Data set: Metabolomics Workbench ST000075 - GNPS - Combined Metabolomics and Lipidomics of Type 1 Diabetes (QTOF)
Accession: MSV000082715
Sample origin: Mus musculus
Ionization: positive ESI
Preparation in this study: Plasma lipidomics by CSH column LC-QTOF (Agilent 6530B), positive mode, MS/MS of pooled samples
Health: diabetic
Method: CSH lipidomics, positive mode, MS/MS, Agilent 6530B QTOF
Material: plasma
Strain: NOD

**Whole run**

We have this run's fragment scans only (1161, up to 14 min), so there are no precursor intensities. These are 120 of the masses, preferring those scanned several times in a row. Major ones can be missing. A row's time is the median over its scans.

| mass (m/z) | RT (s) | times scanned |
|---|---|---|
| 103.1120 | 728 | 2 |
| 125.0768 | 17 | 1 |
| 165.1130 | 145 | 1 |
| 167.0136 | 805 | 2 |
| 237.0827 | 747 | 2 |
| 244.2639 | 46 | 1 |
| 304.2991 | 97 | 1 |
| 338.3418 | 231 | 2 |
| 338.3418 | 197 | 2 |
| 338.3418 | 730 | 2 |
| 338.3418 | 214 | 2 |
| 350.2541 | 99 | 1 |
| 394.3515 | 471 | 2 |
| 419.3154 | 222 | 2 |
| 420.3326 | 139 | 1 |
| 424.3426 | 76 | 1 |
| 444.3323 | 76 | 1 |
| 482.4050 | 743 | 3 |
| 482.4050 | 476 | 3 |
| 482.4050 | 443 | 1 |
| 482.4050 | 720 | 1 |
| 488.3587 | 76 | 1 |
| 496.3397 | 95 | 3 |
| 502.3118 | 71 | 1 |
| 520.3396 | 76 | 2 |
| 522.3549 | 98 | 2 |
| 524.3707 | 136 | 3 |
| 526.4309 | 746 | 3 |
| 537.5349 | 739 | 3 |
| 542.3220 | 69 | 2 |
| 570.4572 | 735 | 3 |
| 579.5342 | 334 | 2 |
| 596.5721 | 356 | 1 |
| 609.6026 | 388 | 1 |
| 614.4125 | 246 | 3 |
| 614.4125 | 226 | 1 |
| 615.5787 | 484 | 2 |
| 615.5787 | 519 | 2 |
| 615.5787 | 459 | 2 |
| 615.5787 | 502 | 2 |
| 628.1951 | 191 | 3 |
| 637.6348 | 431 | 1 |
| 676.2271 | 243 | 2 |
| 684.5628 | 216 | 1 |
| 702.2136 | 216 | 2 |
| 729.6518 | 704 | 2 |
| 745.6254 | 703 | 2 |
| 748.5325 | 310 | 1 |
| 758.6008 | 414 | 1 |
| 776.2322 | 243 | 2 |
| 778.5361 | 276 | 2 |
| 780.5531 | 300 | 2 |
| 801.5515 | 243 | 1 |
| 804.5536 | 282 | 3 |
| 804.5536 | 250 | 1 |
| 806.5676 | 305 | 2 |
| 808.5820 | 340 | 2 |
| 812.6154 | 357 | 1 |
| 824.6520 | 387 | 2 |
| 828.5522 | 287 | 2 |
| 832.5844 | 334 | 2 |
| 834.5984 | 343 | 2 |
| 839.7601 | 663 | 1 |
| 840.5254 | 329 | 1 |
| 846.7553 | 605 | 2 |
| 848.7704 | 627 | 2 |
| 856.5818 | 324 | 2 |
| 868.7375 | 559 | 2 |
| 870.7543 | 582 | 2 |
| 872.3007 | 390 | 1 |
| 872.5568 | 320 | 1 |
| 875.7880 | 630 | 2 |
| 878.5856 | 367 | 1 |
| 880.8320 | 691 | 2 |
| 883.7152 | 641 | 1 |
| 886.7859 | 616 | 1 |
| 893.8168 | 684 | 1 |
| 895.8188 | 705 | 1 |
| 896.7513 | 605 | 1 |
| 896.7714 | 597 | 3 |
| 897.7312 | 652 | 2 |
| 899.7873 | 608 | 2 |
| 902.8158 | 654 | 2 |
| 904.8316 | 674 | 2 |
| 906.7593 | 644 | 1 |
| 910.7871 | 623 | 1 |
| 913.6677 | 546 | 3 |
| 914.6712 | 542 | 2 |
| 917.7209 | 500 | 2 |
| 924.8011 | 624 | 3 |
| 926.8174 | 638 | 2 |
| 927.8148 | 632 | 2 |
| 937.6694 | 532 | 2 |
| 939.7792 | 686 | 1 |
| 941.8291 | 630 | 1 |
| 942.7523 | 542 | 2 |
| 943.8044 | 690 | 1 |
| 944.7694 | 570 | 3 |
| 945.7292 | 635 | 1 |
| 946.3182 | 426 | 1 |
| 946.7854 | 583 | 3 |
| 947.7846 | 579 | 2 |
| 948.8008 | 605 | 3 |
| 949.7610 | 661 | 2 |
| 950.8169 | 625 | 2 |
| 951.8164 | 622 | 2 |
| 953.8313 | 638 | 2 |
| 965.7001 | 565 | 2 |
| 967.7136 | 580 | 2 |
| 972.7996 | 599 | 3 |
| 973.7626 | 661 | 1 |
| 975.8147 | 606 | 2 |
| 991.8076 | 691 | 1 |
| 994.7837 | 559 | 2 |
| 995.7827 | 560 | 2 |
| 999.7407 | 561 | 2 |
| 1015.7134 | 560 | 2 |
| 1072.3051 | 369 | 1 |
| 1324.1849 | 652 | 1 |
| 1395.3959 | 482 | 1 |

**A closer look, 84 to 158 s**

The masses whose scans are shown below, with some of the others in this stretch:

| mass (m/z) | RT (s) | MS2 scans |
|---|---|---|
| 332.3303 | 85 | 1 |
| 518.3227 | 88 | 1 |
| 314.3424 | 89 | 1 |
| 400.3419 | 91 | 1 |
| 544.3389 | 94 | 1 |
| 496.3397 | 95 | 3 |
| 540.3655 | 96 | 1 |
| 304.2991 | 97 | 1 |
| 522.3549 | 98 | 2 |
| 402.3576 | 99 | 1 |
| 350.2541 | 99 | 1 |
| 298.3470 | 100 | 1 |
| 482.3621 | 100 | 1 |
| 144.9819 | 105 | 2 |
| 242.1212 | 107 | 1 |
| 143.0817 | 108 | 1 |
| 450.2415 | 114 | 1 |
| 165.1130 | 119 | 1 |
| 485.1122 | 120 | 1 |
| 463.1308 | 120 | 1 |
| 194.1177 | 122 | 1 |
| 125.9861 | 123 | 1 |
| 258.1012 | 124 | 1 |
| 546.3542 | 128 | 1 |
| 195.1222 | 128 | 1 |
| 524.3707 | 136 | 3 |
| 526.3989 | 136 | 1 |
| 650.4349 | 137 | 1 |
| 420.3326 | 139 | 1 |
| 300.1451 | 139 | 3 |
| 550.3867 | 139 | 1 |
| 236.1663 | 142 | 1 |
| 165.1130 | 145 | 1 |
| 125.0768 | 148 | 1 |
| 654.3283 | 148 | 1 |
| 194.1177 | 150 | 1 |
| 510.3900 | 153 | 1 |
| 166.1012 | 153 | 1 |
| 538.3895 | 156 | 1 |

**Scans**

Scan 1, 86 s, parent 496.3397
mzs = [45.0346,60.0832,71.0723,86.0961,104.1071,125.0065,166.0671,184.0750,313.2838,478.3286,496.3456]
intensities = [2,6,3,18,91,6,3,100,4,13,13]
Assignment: C24H51NO7P, seen as [M]+: LPC 16:0. (lysophosphatidylcholine).
Peaks:
  m/z 86.0961 C5H12N+
  m/z 104.1071 C5H14NO+
  m/z 184.0750 C12H10NO+
  m/z 478.3286 C24H49NO6P+ (H2O lost)

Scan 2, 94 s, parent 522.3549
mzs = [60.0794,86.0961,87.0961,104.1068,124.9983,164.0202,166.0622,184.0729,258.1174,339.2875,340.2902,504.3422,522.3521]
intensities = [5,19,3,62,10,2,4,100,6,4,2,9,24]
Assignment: [M+H]+ of LPC 18:1, C26H52NO7P (rule-based lipid annotation).
Peaks:
  m/z 86.0961 C5H12N+
  m/z 104.1068 C5H14NO+
  m/z 166.0622 C5H13NO3P+
  m/z 184.0729 C5H15NO4P+
  m/z 339.2875 C21H39O3+ (C5H14NO4P lost)
  m/z 504.3422 C26H51NO6P+ (H2O lost)
  m/z 522.3521 C26H53NO7P+ (precursor)

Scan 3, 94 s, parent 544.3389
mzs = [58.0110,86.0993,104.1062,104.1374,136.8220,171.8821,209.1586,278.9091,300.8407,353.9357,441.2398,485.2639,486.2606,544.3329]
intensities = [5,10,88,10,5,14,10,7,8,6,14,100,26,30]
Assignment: Comes out with scan 2, and together they fit one molecule, C26H52NO7P, as [M+H]+ there and [M+Na]+ here. [M+Na]+ of LPC 18:1, C26H52NO7P. This ion alone may not settle the call. (p = 0.91).
Peaks:
  m/z 104.1062 C5H14NO+
  m/z 485.2639 C23H43NaO7P+ (C3H9N lost)
  m/z 486.2606 C22H42NNaO7P+ (C4H10 lost)
  m/z 544.3329 C26H52NNaO7P+ (precursor)

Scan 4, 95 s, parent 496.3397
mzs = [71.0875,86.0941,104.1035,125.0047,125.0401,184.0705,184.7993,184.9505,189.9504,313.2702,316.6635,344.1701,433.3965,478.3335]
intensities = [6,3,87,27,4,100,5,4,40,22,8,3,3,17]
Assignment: Ion formula C24H51NO7P+; adduct and structure open. A better scan would help confirm this. Much of the strong signal is not assigned to this ion.

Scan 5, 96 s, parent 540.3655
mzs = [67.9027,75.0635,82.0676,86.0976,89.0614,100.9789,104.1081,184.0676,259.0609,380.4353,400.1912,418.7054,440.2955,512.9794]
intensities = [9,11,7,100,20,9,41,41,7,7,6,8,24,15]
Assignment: Ion formula C26H55NO8P+; adduct and structure open.

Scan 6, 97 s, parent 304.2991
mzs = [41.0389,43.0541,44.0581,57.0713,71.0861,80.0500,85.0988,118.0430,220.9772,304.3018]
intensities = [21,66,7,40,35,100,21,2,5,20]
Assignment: [M]+ of C21H38N: Cetylpyridinium, CCCCCCCCCCCCCCCC[n+]1ccccc1, or an isomer much like it. (p = 0.92). Likely class: Pyridines and derivatives.
Peaks:
  m/z 41.0389 C3H5+
  m/z 43.0541 C3H7+
  m/z 71.0861 C5H11+
  m/z 80.0500 C5H6N+
  m/z 304.3018 C21H38N+ (precursor)

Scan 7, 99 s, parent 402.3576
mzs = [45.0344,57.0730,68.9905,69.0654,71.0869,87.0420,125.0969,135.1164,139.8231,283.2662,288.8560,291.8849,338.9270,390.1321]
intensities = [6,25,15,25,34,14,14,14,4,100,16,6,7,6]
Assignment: Best ion formula, uncertain: C23H48NO4+. A better scan would help confirm this. Much of the strong signal is not assigned to this ion.

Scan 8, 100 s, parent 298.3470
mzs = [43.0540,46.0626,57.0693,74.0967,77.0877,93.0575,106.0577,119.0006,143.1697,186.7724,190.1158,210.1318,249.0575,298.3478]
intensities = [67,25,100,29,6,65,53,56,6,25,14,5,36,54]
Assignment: Ion formula C20H44N+; adduct and structure open.

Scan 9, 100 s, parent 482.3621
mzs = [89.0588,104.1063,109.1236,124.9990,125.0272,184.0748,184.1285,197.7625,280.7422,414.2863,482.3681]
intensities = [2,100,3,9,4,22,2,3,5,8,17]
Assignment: Low-mass fragments fit 104.1063 C5H14NO+. Possible markers: 104.1063 (choline). Ranked ion formulas (unconfirmed): C24H53NO6P+ 0.15.

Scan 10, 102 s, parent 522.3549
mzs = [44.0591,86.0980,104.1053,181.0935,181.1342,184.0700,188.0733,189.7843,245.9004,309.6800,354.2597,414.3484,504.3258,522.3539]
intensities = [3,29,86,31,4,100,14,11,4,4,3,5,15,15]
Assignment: Ion formula C26H53NO7P+; adduct and structure open. A better scan would help confirm this.

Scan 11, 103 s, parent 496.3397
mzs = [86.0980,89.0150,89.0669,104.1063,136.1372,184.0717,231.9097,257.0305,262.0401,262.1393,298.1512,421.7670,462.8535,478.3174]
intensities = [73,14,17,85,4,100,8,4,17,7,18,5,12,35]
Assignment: Lipid: LPC 16:0 (C24H50NO7P, [M+H]+).
Peaks:
  m/z 104.1063 C5H14NO+

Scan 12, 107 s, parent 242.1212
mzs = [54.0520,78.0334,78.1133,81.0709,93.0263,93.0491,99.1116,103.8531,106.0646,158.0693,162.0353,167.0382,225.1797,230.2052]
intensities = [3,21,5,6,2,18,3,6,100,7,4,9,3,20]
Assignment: Low-mass fragments fit 106.0646 C7H8N+, 78.0334 C5H4N+. Ranked ion formulas (unconfirmed): C12H20NO2S+ 0.15.

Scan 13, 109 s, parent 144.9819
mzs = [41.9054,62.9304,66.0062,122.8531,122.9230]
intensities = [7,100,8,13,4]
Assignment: Best ion formula, uncertain: C2H7ClO3P+. Much of the strong signal is not assigned to this ion.

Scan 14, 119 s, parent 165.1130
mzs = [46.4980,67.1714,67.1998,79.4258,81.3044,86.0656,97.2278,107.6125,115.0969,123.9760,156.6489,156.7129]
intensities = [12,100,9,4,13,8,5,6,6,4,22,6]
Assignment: Best ion formula, uncertain: C8H13N4+. Much of the strong signal is not assigned to this ion.

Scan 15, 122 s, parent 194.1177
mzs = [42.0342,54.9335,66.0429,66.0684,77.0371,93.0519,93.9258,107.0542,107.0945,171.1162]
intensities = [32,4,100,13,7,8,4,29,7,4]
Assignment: Likely formula C11H15NO2 ([M+H]+, ion C11H16NO2+). Much of the strong signal is not assigned to this ion.

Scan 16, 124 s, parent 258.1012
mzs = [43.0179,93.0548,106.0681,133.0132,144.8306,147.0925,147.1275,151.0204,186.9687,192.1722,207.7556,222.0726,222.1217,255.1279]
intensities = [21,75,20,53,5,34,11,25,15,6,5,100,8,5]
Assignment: Low-mass fragments fit 93.0548 C3H9O3+, 43.0179 C2H3O+.

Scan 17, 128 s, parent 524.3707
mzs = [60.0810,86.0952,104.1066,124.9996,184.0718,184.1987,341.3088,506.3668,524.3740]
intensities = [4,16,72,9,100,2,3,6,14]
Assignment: Lipid: LPC 18:0 (C26H54NO7P, [M+H]+). The spectrum gives chain length, not branching or attachment site.
Peaks:
  m/z 104.1066 C5H14NO+
  m/z 124.9996 C2H6O4P+
  m/z 524.3740 C26H55NO7P+ (precursor)

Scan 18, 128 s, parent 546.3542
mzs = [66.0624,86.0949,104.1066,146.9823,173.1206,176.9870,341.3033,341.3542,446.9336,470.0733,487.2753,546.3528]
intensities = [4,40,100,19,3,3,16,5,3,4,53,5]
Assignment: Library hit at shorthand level: LPC 18:0 | C26H54NO7P | [M+Na]+. Branching and the place of the chain on the backbone are not determined. (lysophosphatidylcholine).
Peaks:
  m/z 104.1066 C5H14NO+
  m/z 146.9823 C2H5NaO4P+
  m/z 341.3033 C21H41O3+
  m/z 546.3528 C26H54NNaO7P+ (precursor)

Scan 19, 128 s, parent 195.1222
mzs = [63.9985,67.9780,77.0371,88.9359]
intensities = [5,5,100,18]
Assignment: Best ion formula, uncertain: C8H19O5+.

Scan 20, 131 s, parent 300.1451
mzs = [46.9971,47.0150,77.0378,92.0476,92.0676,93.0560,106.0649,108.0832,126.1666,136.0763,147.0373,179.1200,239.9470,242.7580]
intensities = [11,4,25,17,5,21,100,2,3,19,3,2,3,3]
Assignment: Low-mass fragments fit 136.0763 C8H10NO+, 106.0649 C7H8N+, 77.0378 C6H5+. Possible markers: 136.0763 (tyrosine immonium). Ranked ion formulas (unconfirmed): C14H22NO6+ 0.18.

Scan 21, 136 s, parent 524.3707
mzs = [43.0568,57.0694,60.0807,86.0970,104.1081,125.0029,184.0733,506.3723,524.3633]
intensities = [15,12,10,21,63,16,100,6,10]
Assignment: LPC 18:0, C26H54NO7P, [M+H]+; lysophosphatidylcholine by its class-specific fragments. The spectrum gives chain length, not branching or attachment site.
Peaks:
  m/z 57.0694 C4H9+
  m/z 60.0807 C3H10N+
  m/z 86.0970 C5H12N+
  m/z 184.0733 C5H15NO4P+

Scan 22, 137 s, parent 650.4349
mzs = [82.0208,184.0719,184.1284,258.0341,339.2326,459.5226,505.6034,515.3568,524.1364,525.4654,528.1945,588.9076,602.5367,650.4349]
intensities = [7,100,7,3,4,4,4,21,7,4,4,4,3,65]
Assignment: Best ion formula, uncertain: C33H65NO9P+. A better scan would help confirm this. (p = 0.75).
Peaks:
  m/z 650.4349 C33H65NO9P+ (precursor)

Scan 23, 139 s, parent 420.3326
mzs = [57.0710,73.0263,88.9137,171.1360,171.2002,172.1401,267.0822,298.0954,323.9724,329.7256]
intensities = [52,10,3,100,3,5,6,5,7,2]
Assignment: Best ion formula, uncertain: C22H46NO6+. A better scan would help confirm this. Much of the strong signal is not assigned to this ion.

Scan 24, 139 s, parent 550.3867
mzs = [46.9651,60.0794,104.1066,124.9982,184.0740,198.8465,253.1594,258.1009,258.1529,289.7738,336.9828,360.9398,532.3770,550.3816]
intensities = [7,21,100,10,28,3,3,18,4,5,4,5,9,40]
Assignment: Probably LPC 20:1, C28H56NO7P, as [M+H]+. (p = 0.77).
Peaks:
  m/z 104.1066 C5H14NO+
  m/z 184.0740 C5H15NO4P+
  m/z 258.1009 C12H19O4P+•
  m/z 532.3770 C28H55NO6P+ (H2O lost)
  m/z 550.3816 C28H57NO7P+ (precursor)

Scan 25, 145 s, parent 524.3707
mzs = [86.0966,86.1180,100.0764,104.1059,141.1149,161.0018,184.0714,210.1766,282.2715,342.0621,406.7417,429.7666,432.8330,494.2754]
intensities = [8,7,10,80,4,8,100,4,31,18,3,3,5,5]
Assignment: Ion formula C26H55NO7P+; adduct and structure open.

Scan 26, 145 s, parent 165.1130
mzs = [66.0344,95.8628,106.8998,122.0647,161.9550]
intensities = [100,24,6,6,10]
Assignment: Best ion formula, uncertain: C8H13N4+. (p = 0.54).
Structure candidates for C8H12N4 [M+H]+, most likely first:
  34% Pyrimidinylpiperazine, c1cnc(N2CCNCC2)nc1
  66% not listed
Peaks:
  m/z 66.0344 C4H4N+ (C4H9N3 lost)

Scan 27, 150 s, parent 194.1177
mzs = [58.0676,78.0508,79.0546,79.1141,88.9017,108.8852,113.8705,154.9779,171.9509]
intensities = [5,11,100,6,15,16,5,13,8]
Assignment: Ion formula C11H16NO2+; adduct and structure open. (p = 0.96).
Peaks:
  m/z 79.0546 C6H7+ (C5H9NO2 lost)

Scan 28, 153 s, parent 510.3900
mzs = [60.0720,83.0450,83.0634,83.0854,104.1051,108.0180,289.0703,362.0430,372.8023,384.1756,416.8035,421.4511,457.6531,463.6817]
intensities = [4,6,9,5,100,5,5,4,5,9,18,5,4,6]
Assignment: Ion formula C26H57NO6P+; adduct and structure open. A better scan would help confirm this. Much of the strong signal is not assigned to this ion.

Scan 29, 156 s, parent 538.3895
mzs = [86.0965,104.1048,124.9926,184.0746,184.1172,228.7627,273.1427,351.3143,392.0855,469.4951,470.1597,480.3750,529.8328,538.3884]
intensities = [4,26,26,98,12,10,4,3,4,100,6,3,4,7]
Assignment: Best ion formula, uncertain: C27H57NO7P+. A better scan would help confirm this. Much of the strong signal is not assigned to this ion.

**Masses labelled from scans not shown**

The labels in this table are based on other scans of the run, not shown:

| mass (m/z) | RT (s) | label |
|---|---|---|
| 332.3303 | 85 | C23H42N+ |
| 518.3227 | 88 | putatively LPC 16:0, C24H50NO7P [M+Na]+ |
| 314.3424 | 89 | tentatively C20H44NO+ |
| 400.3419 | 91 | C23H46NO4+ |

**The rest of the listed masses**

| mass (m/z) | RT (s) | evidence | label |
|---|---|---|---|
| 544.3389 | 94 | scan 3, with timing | probably [M+Na]+ of the molecule that gives 522.3549 (LPC 18:1) |
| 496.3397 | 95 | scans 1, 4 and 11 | putatively LPC 16:0, C24H51NO7P [M]+ |
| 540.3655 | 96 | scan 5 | probably C26H55NO8P+ |
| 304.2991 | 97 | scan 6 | Cetylpyridinium or an isomer, C21H38N [M]+, usually a lab contaminant |
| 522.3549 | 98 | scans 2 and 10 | LPC 18:1, C26H52NO7P [M+H]+ |
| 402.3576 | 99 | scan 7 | tentatively C23H48NO4+ (the spectrum may be mixed) |
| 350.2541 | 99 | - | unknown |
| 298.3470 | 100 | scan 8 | probably C20H44N+ |
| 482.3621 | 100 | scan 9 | unknown |
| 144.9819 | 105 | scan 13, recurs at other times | tentatively C2H7ClO3P+ (the spectrum may be mixed) (perhaps background, or a peak's tail) |
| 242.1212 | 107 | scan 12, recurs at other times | unknown (perhaps background, or a peak's tail) |
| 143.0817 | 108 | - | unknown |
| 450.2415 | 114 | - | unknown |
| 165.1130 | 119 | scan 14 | tentatively C8H13N4+ (the spectrum may be mixed) |
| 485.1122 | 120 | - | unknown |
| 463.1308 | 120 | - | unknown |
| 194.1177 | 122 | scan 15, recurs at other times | probably C11H15NO2 [M+H]+ (the spectrum may be mixed) (perhaps background, or a peak's tail) |
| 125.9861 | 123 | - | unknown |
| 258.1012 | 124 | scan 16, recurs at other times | unknown (perhaps background, or a peak's tail) |
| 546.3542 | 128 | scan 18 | putatively LPC 18:0, C26H54NO7P [M+Na]+ |
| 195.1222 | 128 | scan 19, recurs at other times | tentatively C8H19O5+ (perhaps background, or a peak's tail) |
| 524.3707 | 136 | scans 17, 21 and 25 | LPC 18:0, C26H54NO7P [M+H]+ |
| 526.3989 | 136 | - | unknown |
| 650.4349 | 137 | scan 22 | tentatively C33H65NO9P+ |
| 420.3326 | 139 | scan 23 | tentatively C22H46NO6+ (the spectrum may be mixed) |
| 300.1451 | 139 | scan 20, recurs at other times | unknown (perhaps background, or a peak's tail) |
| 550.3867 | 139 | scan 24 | likely LPC 20:1, C28H56NO7P [M+H]+ |
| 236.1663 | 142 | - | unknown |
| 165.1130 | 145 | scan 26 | tentatively C8H13N4+ |
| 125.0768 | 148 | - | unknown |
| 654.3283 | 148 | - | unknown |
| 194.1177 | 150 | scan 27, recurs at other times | C11H16NO2+ (perhaps background, or a peak's tail) |
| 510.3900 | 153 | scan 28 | probably C26H57NO6P+ (the spectrum may be mixed) |
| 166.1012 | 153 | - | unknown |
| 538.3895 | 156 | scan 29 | tentatively C27H57NO7P+ (the spectrum may be mixed) |

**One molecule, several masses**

- At 98 s, 2 masses probably come from one molecule, LPC 18:1 (C26H52NO7P): 522.3549 [M+H]+ and 544.3389 [M+Na]+.